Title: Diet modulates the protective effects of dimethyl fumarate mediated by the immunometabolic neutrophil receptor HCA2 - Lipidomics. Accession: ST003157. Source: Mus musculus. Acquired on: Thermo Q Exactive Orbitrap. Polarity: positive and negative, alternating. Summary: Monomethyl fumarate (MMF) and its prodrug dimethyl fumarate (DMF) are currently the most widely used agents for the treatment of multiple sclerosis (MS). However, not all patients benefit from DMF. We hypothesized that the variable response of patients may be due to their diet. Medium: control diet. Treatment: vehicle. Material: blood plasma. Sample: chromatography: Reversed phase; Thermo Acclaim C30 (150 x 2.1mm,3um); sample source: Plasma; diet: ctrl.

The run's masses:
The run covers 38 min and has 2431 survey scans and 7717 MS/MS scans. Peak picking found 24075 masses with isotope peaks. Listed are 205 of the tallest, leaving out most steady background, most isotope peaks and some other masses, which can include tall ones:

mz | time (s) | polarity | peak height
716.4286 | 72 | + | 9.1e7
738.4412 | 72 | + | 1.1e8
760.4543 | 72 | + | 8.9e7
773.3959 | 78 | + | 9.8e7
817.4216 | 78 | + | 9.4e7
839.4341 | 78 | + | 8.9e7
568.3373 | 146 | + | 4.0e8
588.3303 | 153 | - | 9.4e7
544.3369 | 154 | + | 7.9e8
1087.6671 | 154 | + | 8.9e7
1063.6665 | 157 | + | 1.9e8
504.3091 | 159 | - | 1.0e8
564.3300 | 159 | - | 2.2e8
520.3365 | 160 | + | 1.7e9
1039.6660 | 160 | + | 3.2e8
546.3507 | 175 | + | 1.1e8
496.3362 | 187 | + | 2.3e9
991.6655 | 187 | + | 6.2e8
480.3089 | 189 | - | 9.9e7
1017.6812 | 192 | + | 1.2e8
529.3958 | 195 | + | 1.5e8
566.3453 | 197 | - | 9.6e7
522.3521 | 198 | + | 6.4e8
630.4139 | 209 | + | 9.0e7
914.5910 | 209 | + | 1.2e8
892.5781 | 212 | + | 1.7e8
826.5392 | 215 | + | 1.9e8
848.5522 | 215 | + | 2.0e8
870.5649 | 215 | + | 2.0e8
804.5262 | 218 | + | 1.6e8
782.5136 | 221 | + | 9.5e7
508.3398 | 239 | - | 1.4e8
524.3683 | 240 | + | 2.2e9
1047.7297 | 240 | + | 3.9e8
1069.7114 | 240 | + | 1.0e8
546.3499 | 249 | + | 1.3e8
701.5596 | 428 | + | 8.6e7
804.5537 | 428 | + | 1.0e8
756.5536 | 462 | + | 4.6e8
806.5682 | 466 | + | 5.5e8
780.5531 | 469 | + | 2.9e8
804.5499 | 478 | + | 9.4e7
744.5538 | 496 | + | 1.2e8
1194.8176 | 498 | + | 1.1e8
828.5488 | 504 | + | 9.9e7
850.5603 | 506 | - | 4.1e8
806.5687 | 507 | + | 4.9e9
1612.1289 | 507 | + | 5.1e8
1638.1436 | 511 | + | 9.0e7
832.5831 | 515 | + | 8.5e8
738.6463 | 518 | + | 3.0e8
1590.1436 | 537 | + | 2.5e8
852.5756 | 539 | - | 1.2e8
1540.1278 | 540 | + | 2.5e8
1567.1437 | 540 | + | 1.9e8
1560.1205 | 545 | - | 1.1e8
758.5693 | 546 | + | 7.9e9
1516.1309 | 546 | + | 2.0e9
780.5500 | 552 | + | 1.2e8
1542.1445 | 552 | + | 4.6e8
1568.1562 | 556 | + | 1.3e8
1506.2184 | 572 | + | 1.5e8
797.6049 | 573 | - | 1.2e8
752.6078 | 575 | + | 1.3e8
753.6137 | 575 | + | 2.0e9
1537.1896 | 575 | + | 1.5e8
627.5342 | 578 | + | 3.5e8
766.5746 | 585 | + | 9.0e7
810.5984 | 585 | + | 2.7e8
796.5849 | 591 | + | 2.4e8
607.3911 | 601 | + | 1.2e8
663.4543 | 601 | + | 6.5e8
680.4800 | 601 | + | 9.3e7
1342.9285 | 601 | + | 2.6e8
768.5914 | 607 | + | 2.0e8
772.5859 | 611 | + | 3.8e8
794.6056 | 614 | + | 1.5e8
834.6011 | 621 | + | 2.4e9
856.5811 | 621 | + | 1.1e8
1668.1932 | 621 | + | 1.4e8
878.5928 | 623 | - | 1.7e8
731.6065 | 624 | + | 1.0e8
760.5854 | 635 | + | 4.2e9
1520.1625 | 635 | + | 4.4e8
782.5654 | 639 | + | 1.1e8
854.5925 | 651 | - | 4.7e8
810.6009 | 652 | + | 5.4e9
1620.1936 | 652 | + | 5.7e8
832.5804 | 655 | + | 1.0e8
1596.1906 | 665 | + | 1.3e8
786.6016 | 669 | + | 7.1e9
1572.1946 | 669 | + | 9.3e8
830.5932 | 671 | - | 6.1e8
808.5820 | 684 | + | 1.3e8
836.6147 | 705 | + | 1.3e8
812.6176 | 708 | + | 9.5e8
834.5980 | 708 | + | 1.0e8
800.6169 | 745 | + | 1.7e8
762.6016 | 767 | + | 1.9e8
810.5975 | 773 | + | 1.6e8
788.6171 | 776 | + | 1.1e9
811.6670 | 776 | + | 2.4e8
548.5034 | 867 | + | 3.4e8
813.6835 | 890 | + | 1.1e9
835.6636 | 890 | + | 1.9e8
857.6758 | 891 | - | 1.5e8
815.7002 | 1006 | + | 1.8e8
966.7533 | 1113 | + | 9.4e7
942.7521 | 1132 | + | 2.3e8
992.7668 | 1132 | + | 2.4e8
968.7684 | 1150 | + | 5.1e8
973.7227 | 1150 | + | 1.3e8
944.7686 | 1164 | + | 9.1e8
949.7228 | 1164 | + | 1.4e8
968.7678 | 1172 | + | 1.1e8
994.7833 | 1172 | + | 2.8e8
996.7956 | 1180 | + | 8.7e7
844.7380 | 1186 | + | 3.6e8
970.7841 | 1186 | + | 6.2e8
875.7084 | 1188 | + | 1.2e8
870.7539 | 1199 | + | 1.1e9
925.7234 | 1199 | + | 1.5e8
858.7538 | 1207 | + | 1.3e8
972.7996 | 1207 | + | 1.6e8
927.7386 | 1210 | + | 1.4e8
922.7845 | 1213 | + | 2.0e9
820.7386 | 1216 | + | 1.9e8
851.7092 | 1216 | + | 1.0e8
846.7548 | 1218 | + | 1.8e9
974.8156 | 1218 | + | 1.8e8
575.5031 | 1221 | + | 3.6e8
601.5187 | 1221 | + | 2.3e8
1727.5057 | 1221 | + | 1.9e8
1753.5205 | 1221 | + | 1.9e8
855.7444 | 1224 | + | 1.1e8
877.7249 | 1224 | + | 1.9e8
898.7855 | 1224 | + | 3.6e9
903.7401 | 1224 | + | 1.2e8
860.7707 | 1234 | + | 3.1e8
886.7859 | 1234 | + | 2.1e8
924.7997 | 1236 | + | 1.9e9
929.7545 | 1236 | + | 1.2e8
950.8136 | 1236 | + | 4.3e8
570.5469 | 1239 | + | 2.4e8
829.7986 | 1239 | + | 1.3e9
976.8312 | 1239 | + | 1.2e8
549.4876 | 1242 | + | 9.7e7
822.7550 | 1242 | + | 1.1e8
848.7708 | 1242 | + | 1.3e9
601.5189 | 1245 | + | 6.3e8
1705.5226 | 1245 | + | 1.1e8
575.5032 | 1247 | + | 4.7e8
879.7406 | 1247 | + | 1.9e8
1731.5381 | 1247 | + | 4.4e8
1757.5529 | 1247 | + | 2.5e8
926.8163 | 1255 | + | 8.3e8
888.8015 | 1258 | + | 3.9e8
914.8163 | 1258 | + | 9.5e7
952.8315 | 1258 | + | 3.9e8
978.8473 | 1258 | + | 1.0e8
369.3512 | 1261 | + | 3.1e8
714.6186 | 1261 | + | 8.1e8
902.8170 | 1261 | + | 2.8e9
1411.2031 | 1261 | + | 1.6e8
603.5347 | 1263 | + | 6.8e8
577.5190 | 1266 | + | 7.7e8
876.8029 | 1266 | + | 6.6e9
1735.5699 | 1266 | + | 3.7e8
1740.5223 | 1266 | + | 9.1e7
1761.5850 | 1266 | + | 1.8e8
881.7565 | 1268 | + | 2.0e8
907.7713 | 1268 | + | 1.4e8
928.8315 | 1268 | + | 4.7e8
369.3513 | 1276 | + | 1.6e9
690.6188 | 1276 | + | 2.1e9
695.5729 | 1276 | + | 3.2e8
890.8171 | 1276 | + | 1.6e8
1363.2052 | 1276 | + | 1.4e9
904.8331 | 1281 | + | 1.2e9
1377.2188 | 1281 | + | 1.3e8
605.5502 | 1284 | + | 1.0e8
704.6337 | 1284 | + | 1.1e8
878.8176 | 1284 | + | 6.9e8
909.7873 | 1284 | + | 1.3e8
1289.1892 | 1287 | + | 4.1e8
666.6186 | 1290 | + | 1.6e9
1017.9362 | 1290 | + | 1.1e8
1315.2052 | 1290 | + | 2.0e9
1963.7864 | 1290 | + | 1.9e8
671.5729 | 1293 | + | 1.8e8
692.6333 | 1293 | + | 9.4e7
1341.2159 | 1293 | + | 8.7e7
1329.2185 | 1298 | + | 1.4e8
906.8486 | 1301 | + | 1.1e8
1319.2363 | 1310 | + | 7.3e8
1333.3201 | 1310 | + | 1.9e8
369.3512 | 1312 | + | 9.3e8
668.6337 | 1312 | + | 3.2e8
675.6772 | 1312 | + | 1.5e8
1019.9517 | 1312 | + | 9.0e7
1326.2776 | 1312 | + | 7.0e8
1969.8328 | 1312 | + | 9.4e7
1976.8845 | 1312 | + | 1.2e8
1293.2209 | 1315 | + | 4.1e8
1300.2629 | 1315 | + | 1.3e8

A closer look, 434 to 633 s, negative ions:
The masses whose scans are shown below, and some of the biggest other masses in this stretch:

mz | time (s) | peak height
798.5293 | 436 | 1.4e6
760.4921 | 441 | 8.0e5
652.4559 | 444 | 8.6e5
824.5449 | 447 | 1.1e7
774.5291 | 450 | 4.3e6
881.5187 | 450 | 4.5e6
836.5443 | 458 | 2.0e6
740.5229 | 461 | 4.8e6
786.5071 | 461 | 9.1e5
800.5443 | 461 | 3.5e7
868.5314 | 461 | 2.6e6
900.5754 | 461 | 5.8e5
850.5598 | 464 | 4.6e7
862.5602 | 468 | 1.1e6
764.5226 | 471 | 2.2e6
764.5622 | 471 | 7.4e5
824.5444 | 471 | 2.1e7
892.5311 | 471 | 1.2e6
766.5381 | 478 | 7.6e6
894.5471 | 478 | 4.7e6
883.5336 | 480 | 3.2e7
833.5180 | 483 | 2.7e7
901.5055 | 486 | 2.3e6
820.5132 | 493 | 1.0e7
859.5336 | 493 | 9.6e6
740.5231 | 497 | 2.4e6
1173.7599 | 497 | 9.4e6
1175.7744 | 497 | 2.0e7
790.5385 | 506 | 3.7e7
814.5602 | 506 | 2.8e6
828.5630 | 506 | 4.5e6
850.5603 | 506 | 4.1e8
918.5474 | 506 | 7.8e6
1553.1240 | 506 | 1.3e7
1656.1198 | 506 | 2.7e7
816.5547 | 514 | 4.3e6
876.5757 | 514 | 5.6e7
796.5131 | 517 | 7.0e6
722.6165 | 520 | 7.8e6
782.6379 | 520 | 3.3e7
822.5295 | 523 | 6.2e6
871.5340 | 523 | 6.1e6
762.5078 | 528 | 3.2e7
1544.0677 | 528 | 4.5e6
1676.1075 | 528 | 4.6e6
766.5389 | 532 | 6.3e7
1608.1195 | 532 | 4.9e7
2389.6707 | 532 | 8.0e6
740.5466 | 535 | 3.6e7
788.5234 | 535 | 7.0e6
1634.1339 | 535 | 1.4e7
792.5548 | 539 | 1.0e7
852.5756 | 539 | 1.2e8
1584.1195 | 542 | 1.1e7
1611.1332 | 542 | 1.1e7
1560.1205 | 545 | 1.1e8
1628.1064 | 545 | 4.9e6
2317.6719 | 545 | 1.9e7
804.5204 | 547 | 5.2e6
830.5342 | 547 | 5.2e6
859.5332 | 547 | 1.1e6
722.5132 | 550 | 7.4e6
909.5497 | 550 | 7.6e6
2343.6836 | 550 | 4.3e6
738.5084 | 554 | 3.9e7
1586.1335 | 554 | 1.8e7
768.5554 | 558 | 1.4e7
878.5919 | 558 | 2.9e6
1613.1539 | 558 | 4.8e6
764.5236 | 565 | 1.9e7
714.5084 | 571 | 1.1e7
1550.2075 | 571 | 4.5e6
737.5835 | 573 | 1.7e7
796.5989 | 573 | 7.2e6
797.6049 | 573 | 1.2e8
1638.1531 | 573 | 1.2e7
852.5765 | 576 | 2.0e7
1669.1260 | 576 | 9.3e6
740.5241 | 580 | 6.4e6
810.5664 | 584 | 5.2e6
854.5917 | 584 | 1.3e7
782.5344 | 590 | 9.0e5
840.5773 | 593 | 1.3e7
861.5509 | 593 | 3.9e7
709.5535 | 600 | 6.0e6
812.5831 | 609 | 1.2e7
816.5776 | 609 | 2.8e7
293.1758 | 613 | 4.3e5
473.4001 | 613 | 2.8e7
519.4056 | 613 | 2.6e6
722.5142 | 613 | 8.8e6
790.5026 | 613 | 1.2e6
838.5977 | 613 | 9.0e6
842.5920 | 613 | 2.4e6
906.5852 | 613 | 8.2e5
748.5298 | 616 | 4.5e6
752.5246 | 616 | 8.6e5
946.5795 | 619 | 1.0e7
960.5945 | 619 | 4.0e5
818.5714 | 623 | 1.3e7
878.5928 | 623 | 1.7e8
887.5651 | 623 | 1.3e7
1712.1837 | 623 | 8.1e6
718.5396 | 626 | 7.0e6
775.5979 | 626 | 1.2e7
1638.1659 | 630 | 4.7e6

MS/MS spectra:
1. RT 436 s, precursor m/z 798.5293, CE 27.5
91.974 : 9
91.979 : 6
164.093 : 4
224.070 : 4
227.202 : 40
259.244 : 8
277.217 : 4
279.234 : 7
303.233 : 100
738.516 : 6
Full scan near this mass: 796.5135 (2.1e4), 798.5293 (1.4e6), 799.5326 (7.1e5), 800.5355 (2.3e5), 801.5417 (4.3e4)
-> Fragments are those of a phosphatidylcholine. Mass fits PC 14:0_20:4, C42H76NO8P, as [M+HCOO]-.
Fragment ions:
- m/z 303.233 C20H31O2-
- m/z 279.234 C18H31O2-
- m/z 277.217 C18H29O2-
- m/z 259.244 C19H31-
- m/z 227.202 C14H27O2-

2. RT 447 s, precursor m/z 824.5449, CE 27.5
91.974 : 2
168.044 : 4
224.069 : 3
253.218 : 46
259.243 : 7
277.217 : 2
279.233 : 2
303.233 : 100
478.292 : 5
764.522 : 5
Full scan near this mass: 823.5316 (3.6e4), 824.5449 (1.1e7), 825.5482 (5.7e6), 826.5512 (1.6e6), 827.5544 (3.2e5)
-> Fragments are those of a phosphatidylcholine. Mass fits PC 16:1_20:4, C44H78NO8P, as [M+HCOO]-.
Fragment ions:
- m/z 764.522 C43H75NO8P- loss of C2H4O2
- m/z 478.292 C23H45NO7P-
- m/z 303.233 C20H31O2-
- m/z 259.243 C19H31-
- m/z 253.218 C16H29O2-
- m/z 168.044 C4H11NO4P-

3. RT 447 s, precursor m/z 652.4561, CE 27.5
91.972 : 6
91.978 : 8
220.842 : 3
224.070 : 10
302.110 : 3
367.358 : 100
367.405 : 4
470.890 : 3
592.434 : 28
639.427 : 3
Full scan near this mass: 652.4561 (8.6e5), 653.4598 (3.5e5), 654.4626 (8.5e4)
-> lysophosphatidylcholine; LPC 24:0; C32H66NO7P; [M+HCOO]-.
Fragment ions:
- m/z 592.434 C31H63NO7P- loss of C2H4O2
- m/z 367.358 C24H47O2-
- m/z 224.070 C7H15NO5P-

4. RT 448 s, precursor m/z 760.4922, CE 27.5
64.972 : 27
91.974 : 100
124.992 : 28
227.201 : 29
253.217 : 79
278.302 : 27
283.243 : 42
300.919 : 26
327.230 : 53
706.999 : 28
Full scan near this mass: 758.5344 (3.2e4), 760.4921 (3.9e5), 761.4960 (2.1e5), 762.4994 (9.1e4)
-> The ion is C43H71NO8P-.

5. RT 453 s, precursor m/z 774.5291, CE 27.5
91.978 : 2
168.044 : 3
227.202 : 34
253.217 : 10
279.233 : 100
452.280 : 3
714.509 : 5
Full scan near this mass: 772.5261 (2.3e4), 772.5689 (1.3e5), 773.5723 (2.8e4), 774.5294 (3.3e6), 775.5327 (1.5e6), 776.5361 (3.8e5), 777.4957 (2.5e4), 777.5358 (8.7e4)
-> PC 14:0_18:2, C40H76NO8P, [M+HCOO]-; phosphatidylcholine by its class-specific fragments.
Fragment ions:
- m/z 714.509 C39H73NO8P- loss of C2H4O2
- m/z 279.233 C18H31O2-
- m/z 253.217 C16H29O2-
- m/z 227.202 C14H27O2-

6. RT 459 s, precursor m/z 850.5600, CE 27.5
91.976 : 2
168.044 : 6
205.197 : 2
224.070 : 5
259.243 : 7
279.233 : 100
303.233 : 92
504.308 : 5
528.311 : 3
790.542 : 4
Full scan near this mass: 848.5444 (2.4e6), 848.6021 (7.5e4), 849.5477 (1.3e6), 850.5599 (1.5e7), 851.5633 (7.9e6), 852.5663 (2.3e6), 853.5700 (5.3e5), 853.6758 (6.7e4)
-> Lipid: PC 18:2_20:4 (C46H80NO8P, [M+HCOO]-).
Fragment ions:
- m/z 790.542 C45H77NO8P- loss of C2H4O2
- m/z 303.233 C20H31O2-
- m/z 279.233 C18H31O2-
- m/z 259.243 C19H31-
- m/z 224.070 C7H15NO5P-
- m/z 168.044 C4H11NO4P-

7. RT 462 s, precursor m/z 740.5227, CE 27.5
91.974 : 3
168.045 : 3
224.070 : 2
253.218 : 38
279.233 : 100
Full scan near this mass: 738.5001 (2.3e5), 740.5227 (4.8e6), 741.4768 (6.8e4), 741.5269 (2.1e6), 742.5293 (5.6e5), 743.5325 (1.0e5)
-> Ion C41H75NO8P-, likely [M-H]- of C41H76NO8P; structure open. Estimated probability 1.00. Class: Glycerophospholipids.
Fragment ions:
- m/z 279.233 C18H31O2-
- m/z 253.218 C16H29O2-

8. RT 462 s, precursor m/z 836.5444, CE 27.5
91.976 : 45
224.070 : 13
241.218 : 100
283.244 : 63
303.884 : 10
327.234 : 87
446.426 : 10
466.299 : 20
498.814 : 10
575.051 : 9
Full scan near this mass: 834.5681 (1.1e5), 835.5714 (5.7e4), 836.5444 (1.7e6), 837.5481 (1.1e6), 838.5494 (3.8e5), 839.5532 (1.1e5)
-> The ion is C46H79NO10P-. Estimated probability 0.96. Class: Glycerophospholipids. A better scan would help confirm this.
Fragment ions:
- m/z 446.426 C26H56NO4-
- m/z 283.244 C21H31-
- m/z 241.218 C15H29O2-
- m/z 224.070 C7H15NO5P-

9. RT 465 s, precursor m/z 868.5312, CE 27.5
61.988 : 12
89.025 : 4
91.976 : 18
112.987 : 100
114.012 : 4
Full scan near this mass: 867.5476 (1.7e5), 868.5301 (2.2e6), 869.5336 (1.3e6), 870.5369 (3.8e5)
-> The ion is C44H80NNaO12P-. This ion alone may not settle the call. Estimated probability 0.96.
Fragment ions:
- m/z 89.025 C3H5O3-

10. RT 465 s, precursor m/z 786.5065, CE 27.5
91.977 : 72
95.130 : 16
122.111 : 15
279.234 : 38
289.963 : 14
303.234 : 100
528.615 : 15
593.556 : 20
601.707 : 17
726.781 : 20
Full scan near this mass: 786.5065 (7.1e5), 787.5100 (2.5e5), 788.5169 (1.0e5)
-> Ion C45H73NO8P-, likely [M-H]- of C45H74NO8P; structure open. Estimated probability 0.90. Class: Glycerophospholipids.
Fragment ions:
- m/z 303.234 C20H31O2-
- m/z 279.234 C18H31O2-

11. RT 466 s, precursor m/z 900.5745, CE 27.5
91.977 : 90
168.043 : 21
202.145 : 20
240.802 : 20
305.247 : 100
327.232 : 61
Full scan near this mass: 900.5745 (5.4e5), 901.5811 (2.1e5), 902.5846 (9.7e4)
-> The ion is C51H83NO10P-. Estimated probability 1.00. Class: Glycerophospholipids.
Fragment ions:
- m/z 305.247 C20H33O2-
- m/z 202.145 C10H20NO3-
- m/z 168.043 C4H11NO4P-

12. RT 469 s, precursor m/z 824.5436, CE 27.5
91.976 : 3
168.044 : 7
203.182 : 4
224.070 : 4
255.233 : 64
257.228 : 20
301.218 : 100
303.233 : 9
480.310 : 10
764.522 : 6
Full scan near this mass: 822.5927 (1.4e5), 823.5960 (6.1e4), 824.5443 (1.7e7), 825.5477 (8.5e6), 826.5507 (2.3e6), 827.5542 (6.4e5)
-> [M+HCOO]- of PC 16:0_20:5, C44H78NO8P (rule-based lipid annotation).
Fragment ions:
- m/z 764.522 C43H75NO8P- loss of C2H4O2
- m/z 480.310 C23H47NO7P-
- m/z 303.233 C20H31O2-
- m/z 301.218 C20H29O2-
- m/z 257.228 C19H29-
- m/z 255.233 C16H31O2-
- m/z 224.070 C7H15NO5P-
- m/z 168.044 C4H11NO4P-

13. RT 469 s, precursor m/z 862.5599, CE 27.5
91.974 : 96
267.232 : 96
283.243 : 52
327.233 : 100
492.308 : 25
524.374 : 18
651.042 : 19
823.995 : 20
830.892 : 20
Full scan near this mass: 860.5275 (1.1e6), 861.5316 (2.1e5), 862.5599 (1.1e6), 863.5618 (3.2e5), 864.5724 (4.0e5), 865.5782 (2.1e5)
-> Ion C48H81NO10P-, likely [M+HCOO]- of C47H80NO8P; structure open. Estimated probability 0.95. Class: Glycerophospholipids.
Fragment ions:
- m/z 492.308 C24H47NO7P-
- m/z 283.243 C21H31-
- m/z 267.232 C17H31O2-

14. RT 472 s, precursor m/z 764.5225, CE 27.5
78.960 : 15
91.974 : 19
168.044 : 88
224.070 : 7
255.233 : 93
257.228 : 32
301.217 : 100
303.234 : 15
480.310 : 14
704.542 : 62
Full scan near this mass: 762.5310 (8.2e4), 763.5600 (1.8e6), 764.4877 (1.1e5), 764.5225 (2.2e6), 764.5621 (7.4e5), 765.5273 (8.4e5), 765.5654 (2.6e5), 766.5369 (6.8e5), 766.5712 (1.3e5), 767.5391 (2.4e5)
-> Ion C43H75NO8P-, likely [M-H]- of C43H76NO8P; structure open. Estimated probability 0.98. Class: Glycerophospholipids.
Fragment ions:
- m/z 480.310 C23H47NO7P-
- m/z 303.234 C20H31O2-
- m/z 301.217 C20H29O2-
- m/z 257.228 C19H29-
- m/z 255.233 C16H31O2-
- m/z 224.070 C7H15NO5P-
- m/z 168.044 C4H11NO4P-
- m/z 78.960 O3P-

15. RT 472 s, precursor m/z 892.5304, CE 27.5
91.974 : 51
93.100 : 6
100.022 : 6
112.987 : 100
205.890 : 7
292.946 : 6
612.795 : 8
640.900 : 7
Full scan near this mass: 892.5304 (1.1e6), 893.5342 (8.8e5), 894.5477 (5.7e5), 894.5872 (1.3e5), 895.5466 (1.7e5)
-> Comes out with scan 12, and together they fit one molecule, C44H78NO8P, as [M+HCOO]- there and [M+HCOO+HCOONa]- here. The ion is then C46H80NNaO12P-.

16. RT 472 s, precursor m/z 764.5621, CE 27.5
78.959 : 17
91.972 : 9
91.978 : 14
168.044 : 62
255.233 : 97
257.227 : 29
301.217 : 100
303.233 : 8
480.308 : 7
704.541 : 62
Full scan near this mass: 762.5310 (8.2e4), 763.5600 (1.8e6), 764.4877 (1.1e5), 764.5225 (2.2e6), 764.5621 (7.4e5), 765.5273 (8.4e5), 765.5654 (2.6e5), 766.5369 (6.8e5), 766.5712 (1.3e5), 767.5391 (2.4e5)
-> Probably SM 34:1;O3, C39H79N2O7P, as [M+HCOO]-. The selected precursor is its M+1 isotope peak. Estimated probability 0.84. The spectrum may be mixed.

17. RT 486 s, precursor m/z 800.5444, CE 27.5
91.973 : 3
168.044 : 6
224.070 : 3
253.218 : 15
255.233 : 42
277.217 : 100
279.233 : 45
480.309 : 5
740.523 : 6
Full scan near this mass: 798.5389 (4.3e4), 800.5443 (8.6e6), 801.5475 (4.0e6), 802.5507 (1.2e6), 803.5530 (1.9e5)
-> phosphatidylcholine; PC 34:3; C42H78NO8P; [M+HCOO]-.
Fragment ions:
- m/z 740.523 C41H75NO8P- loss of C2H4O2
- m/z 480.309 C23H47NO7P-
- m/z 279.233 C18H31O2-
- m/z 277.217 C18H29O2-
- m/z 255.233 C16H31O2-
- m/z 253.218 C16H29O2-
- m/z 168.044 C4H11NO4P-

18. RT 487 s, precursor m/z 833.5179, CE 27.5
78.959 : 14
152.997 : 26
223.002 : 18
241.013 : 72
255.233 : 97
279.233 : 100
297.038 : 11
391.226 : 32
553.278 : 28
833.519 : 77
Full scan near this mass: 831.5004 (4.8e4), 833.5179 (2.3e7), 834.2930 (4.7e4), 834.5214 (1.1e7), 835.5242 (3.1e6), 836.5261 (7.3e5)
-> The fragments point to phosphatidylinositol: PI 16:0_18:2, C43H79O13P, [M-H]-.
Fragment ions:
- m/z 833.519 precursor
- m/z 553.278 C25H46O11P-
- m/z 391.226 C19H36O6P-
- m/z 279.233 C18H31O2-
- m/z 255.233 C16H31O2-
- m/z 241.013 C6H10O8P-
- m/z 223.002 C6H8O7P-
- m/z 152.997 C3H6O5P-
- m/z 78.959 O3P-

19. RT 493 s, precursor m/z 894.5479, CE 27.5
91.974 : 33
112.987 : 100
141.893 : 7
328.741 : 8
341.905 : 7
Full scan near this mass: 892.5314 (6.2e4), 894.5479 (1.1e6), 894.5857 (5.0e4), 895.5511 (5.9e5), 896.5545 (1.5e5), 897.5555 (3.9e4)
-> Tentative composition C48H81NO12P-. A better scan would help confirm this. Estimated probability 0.70.
Fragment ions:
- m/z 112.987 C4HO4-

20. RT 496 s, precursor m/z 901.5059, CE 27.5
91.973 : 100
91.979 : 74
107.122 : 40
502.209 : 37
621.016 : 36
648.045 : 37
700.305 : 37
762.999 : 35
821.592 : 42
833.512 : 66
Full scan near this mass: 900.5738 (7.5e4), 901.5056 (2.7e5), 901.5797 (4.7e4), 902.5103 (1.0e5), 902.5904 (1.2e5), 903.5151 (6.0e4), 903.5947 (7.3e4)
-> Appears at about the same time as scan 18, and the two masses fit one molecule, C43H79O13P, as [M-H]- there and [M-H+HCOONa]- here. So this ion is probably C44H79NaO15P-.

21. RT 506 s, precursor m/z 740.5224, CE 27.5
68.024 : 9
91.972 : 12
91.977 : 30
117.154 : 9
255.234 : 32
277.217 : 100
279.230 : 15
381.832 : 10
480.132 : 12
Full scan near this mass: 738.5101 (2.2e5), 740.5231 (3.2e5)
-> Ion C41H75NO8P-, likely [M-H]- of C41H76NO8P; structure open. Estimated probability 0.92. Class: Glycerophospholipids. A better scan would help confirm this.
Ranked candidates for C41H76NO8P [M-H]-:
- CCC=CCC=CCC=CCCCCCCCC(=O)OCC(COP(=O)(O)OCCN(C)C)OC(=O)CCCCCCCCCCCCCCC 0.17
- CCC=CCC=CCC=CCCCCCCCC(=O)OC(COC(=O)CCCCCCCCCCCCCCC)COP(=O)(O)OCCN(C)C 0.07
- something else 0.76
Fragment ions:
- m/z 277.217 C18H29O2-
- m/z 255.234 C16H31O2-

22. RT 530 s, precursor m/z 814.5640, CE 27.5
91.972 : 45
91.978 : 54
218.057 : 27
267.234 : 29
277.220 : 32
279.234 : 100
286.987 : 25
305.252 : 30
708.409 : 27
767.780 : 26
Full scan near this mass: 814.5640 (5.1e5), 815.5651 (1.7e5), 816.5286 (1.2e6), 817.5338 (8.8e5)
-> Tentative composition C44H81NO10P-. A better scan would help confirm this. Estimated probability 0.70.
Fragment ions:
- m/z 305.252 C20H33O2-
- m/z 279.234 C18H31O2-
- m/z 277.220 C18H29O2-
- m/z 267.234 C17H31O2-

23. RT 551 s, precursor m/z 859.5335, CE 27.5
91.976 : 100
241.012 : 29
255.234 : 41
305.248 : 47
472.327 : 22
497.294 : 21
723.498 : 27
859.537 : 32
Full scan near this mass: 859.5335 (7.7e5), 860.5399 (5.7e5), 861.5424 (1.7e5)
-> Level 3: PI 16:0_20:3 | C45H81O13P | [M-H]-.
Fragment ions:
- m/z 859.537 precursor
- m/z 497.294 C23H46O9P-
- m/z 305.248 C20H33O2-
- m/z 255.234 C16H31O2-
- m/z 241.012 C6H10O8P-

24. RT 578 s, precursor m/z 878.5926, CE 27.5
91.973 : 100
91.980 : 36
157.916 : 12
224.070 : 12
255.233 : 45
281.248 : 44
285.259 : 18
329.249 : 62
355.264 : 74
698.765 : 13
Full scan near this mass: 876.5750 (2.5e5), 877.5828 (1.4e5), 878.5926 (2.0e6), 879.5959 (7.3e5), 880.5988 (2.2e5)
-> The ion is C49H85NO10P-. Estimated probability 0.97. Class: Glycerophospholipids.
Fragment ions:
- m/z 329.249 C22H33O2-
- m/z 285.259 C21H33-
- m/z 281.248 C18H33O2-
- m/z 255.233 C16H31O2-
- m/z 224.070 C7H15NO5P-

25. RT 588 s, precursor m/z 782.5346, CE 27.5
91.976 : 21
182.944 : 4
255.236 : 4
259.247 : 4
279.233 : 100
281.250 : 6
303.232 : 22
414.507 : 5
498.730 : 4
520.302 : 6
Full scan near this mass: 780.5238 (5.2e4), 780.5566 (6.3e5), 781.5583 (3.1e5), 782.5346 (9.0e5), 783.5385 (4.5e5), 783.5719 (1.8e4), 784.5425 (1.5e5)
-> Ion C43H77NO9P-, likely [M-H]- of C43H78NO9P; structure open. Estimated probability 0.72. Class: Glycerophospholipids.
Fragment ions:
- m/z 303.232 C20H31O2-
- m/z 281.250 C18H33O2-
- m/z 279.233 C18H31O2-
- m/z 255.236 C16H31O2-

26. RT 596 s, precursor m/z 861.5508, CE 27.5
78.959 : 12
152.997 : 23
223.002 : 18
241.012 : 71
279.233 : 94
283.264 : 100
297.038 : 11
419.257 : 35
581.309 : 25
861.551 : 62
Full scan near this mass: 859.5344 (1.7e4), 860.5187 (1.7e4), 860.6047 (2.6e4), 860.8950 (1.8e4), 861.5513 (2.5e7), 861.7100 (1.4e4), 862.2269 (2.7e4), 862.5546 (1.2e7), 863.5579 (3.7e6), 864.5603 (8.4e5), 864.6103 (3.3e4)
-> Fragments are those of a phosphatidylinositol. Mass fits PI 18:0_18:2, C45H83O13P, as [M-H]-.
Fragment ions:
- m/z 861.551 precursor
- m/z 581.309 C27H50O11P-
- m/z 297.038 C9H14O9P-
- m/z 283.264 C18H35O2-
- m/z 279.233 C18H31O2-
- m/z 241.012 C6H10O8P-
- m/z 223.002 C6H8O7P-
- m/z 152.997 C3H6O5P-
- m/z 78.959 O3P-

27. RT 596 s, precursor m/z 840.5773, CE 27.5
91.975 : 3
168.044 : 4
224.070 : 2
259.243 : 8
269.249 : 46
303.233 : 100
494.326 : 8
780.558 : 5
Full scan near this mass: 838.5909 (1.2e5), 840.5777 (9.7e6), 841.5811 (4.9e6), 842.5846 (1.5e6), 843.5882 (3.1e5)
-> Fragments are those of a phosphatidylcholine. Mass fits PC 17:0_20:4, C45H82NO8P, as [M+HCOO]-.
Fragment ions:
- m/z 780.558 C44H79NO8P- loss of C2H4O2
- m/z 494.326 C24H49NO7P-
- m/z 303.233 C20H31O2-
- m/z 269.249 C17H33O2-
- m/z 259.243 C19H31-
- m/z 168.044 C4H11NO4P-

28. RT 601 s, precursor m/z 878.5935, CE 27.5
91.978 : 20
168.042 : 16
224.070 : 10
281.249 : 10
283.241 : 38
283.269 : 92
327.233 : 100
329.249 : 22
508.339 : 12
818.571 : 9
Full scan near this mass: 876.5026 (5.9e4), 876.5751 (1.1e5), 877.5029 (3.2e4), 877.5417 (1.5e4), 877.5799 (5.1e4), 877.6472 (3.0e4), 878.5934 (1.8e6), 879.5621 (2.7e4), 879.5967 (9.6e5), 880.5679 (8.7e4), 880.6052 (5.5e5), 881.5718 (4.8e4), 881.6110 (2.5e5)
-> PC 18:1_22:5, C48H84NO8P, [M+HCOO]-; phosphatidylcholine by its class-specific fragments.
Fragment ions:
- m/z 818.571 C47H81NO8P- loss of C2H4O2
- m/z 508.339 C25H51NO7P-
- m/z 329.249 C22H33O2-
- m/z 281.249 C18H33O2-
- m/z 224.070 C7H15NO5P-
- m/z 168.042 C4H11NO4P-

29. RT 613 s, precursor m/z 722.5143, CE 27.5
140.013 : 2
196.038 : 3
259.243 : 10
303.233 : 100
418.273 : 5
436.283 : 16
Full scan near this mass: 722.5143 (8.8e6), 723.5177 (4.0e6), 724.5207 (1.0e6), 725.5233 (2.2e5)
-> Ion C41H73NO7P-, likely [M-H]- of C41H74NO7P; structure open. Estimated probability 1.00. Class: Glycerophospholipids.
Fragment ions:
- m/z 436.283 C21H43NO6P-
- m/z 418.273 C21H41NO5P-
- m/z 303.233 C20H31O2-
- m/z 259.243 C19H31-

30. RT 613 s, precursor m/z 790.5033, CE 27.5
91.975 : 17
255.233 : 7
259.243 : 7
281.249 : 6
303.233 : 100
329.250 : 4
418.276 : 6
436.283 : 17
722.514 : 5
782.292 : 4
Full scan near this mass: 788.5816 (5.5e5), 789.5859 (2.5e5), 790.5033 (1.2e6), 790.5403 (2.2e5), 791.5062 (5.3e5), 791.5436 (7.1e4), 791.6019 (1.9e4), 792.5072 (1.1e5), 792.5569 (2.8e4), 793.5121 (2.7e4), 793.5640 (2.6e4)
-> Comes out with scan 29, and together they fit one molecule, C41H74NO7P, as [M-H]- there and [M-H+HCOONa]- here. Probably PE O-36:5, C41H74NO7P, as [M-H+HCOONa]-. This ion alone may not settle the call. Estimated probability 0.85.
Fragment ions:
- m/z 255.233 C16H31O2-

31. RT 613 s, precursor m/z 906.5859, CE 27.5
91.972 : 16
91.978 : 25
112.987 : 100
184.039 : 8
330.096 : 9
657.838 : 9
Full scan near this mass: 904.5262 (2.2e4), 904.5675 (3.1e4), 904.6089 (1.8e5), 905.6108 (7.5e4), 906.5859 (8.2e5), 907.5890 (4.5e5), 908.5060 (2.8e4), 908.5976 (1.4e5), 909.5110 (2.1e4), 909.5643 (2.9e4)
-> Tentative composition C48H86NNaO11P-. This ion alone may not settle the call. Estimated probability 0.71.
Fragment ions:
- m/z 112.987 C2H2NaO4-

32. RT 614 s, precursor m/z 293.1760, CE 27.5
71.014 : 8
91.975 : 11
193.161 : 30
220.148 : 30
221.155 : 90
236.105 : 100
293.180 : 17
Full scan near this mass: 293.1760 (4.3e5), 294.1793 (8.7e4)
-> Ion C17H25O4-, likely [M-H]- of C17H26O4; structure open. Estimated probability 0.97.
Ranked candidates for C17H26O4 [M-H]-:
- CC(C)(C)C1=CC(O)(CCC(=O)O)C=C(C(C)(C)C)C1=O 0.18
- CCOC(=O)C1=CC(O)(C(C)(C)C)C(=O)C(C(C)(C)C)=C1 0.04
- (3,5-ditert-butyl-4-hydroxyphenyl) 3-hydroxypropanoate, CC(C)(C)c1cc(OC(=O)CCO)cc(C(C)(C)C)c1O 0.04
- something else 0.74
Fragment ions:
- m/z 293.180 precursor
- m/z 221.155 C14H21O2- loss of C3H4O2
- m/z 193.161 C13H21O-
- m/z 71.014 C3H3O2-

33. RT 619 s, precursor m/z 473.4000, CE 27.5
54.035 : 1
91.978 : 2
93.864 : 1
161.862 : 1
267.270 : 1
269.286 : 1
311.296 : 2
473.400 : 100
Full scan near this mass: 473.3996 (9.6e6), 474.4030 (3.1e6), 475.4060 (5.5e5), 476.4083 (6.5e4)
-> Ion C31H53O3-, likely [M-H]- of C31H54O3; structure open.

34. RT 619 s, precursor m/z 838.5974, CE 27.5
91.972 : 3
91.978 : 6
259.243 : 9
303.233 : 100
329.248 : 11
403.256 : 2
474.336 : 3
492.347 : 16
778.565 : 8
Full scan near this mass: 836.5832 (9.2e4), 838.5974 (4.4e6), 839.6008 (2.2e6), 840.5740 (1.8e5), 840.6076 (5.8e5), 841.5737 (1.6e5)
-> Ion C47H85NO9P-, likely [M+HCOO]- of C46H84NO7P; structure open. Estimated probability 0.70. Class: Glycerophospholipids.
Fragment ions:
- m/z 492.347 C25H51NO6P-
- m/z 329.248 C22H33O2-
- m/z 303.233 C20H31O2-
- m/z 259.243 C19H31-

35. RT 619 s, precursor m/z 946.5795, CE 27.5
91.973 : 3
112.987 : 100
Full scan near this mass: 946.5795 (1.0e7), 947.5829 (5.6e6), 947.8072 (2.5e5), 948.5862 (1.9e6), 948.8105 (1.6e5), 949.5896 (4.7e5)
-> This mass peaks at the same time as that of scan 28, and the two masses fit one molecule, C48H84NO8P, as [M+HCOO]- there and [M+HCOO+HCOONa]- here. That would make the ion C50H86NNaO12P-.

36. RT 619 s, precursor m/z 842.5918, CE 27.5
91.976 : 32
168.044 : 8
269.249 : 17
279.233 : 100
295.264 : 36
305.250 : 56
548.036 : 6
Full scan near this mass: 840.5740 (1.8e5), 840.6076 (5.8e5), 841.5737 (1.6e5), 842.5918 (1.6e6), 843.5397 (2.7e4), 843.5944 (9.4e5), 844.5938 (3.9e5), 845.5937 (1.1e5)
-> Ion C46H85NO10P-, likely [M+HCOO]- of C45H84NO8P; structure open. Estimated probability 0.97. Class: Glycerophospholipids.
Fragment ions:
- m/z 305.250 C20H33O2-
- m/z 295.264 C19H35O2-
- m/z 279.233 C18H31O2-
- m/z 269.249 C17H33O2-
- m/z 168.044 C4H11NO4P-

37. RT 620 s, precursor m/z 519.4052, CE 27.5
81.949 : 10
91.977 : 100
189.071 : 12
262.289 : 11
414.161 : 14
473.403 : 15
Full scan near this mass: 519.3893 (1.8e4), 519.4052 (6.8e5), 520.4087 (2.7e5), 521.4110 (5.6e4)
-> Elutes with scan 33, and the two masses fit one molecule, C31H54O3, as [M-H]- there and [M+HCOO]- here. That would make the ion C32H55O5-.
Fragment ions:
- m/z 473.403 C31H53O3- loss of CH2O2
- m/z 189.071 C15H9-

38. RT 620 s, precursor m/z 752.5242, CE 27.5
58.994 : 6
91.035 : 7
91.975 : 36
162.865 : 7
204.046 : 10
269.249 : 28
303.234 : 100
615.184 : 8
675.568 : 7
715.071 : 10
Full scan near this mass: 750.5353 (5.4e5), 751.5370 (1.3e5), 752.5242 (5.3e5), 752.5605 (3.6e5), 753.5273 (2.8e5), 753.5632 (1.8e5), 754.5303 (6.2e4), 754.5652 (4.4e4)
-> Ion C42H75NO8P-, likely [M-H]- of C42H76NO8P; structure open. Estimated probability 0.96. Class: Glycerophospholipids.
Fragment ions:
- m/z 303.234 C20H31O2-
- m/z 269.249 C17H33O2-

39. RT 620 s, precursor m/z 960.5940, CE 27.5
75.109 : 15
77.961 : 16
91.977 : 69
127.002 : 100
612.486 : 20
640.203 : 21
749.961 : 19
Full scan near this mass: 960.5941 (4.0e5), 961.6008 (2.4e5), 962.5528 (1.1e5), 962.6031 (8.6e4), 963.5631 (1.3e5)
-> Tentative composition C51H88NNaO12P-. This ion alone may not settle the call. Some main peaks are unassigned, so the spectrum may be mixed.

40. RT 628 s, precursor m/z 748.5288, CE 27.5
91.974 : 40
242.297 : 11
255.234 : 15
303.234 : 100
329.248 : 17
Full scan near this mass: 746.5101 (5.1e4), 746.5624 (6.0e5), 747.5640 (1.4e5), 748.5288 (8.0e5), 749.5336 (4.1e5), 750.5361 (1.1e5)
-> Ion C43H75NO7P-, likely [M-H]- of C43H76NO7P; structure open. Estimated probability 0.81.
Fragment ions:
- m/z 329.248 C22H33O2-
- m/z 303.234 C20H31O2-
- m/z 255.234 C16H31O2-

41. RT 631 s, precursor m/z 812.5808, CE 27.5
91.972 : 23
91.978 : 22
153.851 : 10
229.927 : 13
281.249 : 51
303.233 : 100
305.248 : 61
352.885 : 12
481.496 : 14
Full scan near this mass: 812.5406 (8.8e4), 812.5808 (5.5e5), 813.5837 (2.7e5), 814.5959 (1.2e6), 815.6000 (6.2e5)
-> Tentatively the lipid PC O-36:4 (C44H82NO7P, [M+HCOO]-). Estimated probability 0.52.
Fragment ions:
- m/z 305.248 C20H33O2-
- m/z 303.233 C20H31O2-
- m/z 281.249 C18H33O2-

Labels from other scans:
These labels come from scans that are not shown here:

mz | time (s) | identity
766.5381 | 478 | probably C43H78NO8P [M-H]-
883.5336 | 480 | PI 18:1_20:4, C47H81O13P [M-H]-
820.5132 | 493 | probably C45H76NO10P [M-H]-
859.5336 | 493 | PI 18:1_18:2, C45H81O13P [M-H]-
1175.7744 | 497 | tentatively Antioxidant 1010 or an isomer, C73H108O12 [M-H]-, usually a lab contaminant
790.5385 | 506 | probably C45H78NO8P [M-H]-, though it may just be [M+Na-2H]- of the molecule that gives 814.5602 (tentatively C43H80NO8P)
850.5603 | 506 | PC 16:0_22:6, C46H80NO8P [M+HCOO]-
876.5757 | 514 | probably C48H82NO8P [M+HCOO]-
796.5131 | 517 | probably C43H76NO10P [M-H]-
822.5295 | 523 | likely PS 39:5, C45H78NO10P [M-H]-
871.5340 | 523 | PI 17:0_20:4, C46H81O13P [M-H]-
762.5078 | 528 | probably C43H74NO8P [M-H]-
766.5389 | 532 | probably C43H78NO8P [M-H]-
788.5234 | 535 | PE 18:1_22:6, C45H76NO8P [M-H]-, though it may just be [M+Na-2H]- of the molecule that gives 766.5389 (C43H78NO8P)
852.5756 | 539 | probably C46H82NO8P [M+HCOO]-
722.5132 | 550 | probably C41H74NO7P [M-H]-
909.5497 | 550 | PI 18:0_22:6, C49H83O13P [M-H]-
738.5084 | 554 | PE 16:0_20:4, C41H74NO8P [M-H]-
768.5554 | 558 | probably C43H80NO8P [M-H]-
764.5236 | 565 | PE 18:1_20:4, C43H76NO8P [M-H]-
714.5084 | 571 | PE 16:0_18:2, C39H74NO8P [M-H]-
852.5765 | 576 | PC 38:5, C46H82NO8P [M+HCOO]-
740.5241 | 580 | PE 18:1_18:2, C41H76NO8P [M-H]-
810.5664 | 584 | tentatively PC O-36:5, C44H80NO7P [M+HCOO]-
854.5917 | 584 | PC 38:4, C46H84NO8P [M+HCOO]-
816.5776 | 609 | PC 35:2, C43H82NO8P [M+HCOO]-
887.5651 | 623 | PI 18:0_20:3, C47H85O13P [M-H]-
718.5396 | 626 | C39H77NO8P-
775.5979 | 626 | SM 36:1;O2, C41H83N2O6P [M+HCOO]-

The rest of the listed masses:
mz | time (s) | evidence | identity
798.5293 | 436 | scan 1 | PC 14:0_20:4, C42H76NO8P [M+HCOO]-
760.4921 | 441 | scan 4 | probably C43H71NO8P-
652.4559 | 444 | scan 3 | LPC 24:0, C32H66NO7P [M+HCOO]-
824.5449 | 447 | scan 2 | PC 16:1_20:4, C44H78NO8P [M+HCOO]-
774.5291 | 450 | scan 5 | PC 14:0_18:2, C40H76NO8P [M+HCOO]-
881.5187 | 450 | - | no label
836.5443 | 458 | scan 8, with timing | probably C46H79NO10P-, though it may just be [M-H+CH3COONa]- of the molecule that gives 800.5443 (PC 34:3)
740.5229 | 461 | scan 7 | probably C41H76NO8P [M-H]-
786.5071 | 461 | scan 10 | probably C45H74NO8P [M-H]-
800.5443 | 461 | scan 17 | PC 34:3, C42H78NO8P [M+HCOO]-
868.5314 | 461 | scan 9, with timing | probably [M+HCOO+HCOONa]- of the molecule that gives 800.5443 (PC 34:3)
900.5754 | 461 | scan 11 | C51H83NO10P-
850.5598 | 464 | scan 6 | PC 18:2_20:4, C46H80NO8P [M+HCOO]-
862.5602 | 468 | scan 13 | probably C47H80NO8P [M+HCOO]-
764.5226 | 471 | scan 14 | probably C43H76NO8P [M-H]-
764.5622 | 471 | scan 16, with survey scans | probably an isotope peak of 763.5598
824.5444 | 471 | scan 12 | PC 16:0_20:5, C44H78NO8P [M+HCOO]-
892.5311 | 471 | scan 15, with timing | probably [M+HCOO+HCOONa]- of the molecule that gives 824.5444 (PC 16:0_20:5)
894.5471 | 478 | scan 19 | tentatively C48H81NO12P-
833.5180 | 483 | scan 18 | PI 16:0_18:2, C43H79O13P [M-H]-
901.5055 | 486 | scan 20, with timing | probably [M-H+HCOONa]- of the molecule that gives 833.5180 (PI 16:0_18:2)
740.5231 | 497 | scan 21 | probably C41H76NO8P [M-H]-
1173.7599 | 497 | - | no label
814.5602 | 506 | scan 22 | tentatively C44H81NO10P-
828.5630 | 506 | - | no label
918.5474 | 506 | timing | probably [M+HCOO+HCOONa]- of the molecule that gives 850.5603 (PC 16:0_22:6)
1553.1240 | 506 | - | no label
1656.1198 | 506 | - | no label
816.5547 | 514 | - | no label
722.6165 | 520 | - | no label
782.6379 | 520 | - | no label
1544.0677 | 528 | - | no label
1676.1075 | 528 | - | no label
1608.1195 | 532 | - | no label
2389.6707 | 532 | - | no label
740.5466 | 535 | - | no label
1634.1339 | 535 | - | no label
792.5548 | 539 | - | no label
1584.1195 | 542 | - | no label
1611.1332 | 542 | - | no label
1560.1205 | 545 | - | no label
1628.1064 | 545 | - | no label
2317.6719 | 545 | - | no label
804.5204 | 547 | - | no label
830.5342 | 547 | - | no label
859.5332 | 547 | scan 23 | PI 16:0_20:3, C45H81O13P [M-H]-
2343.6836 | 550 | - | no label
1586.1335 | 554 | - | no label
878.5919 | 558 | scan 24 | C49H85NO10P-
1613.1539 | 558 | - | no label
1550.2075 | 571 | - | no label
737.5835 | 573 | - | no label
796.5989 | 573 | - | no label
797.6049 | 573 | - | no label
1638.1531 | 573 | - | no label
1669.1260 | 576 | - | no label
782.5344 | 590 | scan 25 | probably C43H78NO9P [M-H]-
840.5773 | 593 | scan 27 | PC 17:0_20:4, C45H82NO8P [M+HCOO]-
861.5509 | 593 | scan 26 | PI 18:0_18:2, C45H83O13P [M-H]-
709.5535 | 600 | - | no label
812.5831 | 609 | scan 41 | tentatively PC O-36:4, C44H82NO7P [M+HCOO]-
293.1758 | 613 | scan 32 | probably C17H26O4 [M-H]-
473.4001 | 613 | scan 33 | probably C31H54O3 [M-H]-
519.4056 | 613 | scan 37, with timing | probably [M+HCOO]- of the molecule that gives 473.4001 (C31H54O3)
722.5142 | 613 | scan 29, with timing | probably [M-H]- of the molecule that gives 790.5026 (likely PE O-36:5)
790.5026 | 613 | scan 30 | likely PE O-36:5, C41H74NO7P [M-H+HCOONa]-
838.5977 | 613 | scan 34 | probably C46H84NO7P [M+HCOO]-
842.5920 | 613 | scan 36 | probably C45H84NO8P [M+HCOO]-
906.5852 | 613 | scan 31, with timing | probably [M+HCOO+HCOONa]- of the molecule that gives 838.5977 (C46H84NO7P)
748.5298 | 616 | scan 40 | probably C43H76NO7P [M-H]-
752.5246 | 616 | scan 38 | probably C42H76NO8P [M-H]-
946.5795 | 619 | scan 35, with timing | probably [M+HCOO+HCOONa]- of the molecule that gives 878.5928 (PC 18:1_22:5)
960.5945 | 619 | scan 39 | tentatively C51H88NNaO12P- (the spectrum may be mixed)
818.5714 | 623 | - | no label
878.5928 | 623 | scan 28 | PC 18:1_22:5, C48H84NO8P [M+HCOO]-
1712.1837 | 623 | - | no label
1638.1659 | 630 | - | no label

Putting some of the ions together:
- At 461 s, 2 masses probably come from one molecule, PC 34:3 (C42H78NO8P): 800.5443 [M+HCOO]- and 868.5314 [M+HCOO+HCOONa]-.
- At 471 s, 2 masses probably come from one molecule, PC 16:0_20:5 (C44H78NO8P): 824.5444 [M+HCOO]- and 892.5311 [M+HCOO+HCOONa]-.
- At 483 s, 2 masses probably come from one molecule, PI 16:0_18:2 (C43H79O13P): 833.5180 [M-H]- and 901.5055 [M-H+HCOONa]-.
- At 506 s, 2 masses probably come from one molecule, PC 16:0_22:6 (C46H80NO8P): 850.5603 [M+HCOO]- and 918.5474 [M+HCOO+HCOONa]-.
- At 613 s, 2 masses probably come from one molecule, likely PE O-36:5 (C41H74NO7P): 790.5026 [M-H+HCOONa]- and 722.5142 [M-H]-.
- At 613 s, 2 masses probably come from one molecule, C31H54O3: 473.4001 [M-H]- and 519.4056 [M+HCOO]-.
- At 613 s, 2 masses probably come from one molecule, C46H84NO7P: 838.5977 [M+HCOO]- and 906.5852 [M+HCOO+HCOONa]-.
- At 623 s, 2 masses probably come from one molecule, PC 18:1_22:5 (C48H84NO8P): 878.5928 [M+HCOO]- and 946.5795 [M+HCOO+HCOONa]-.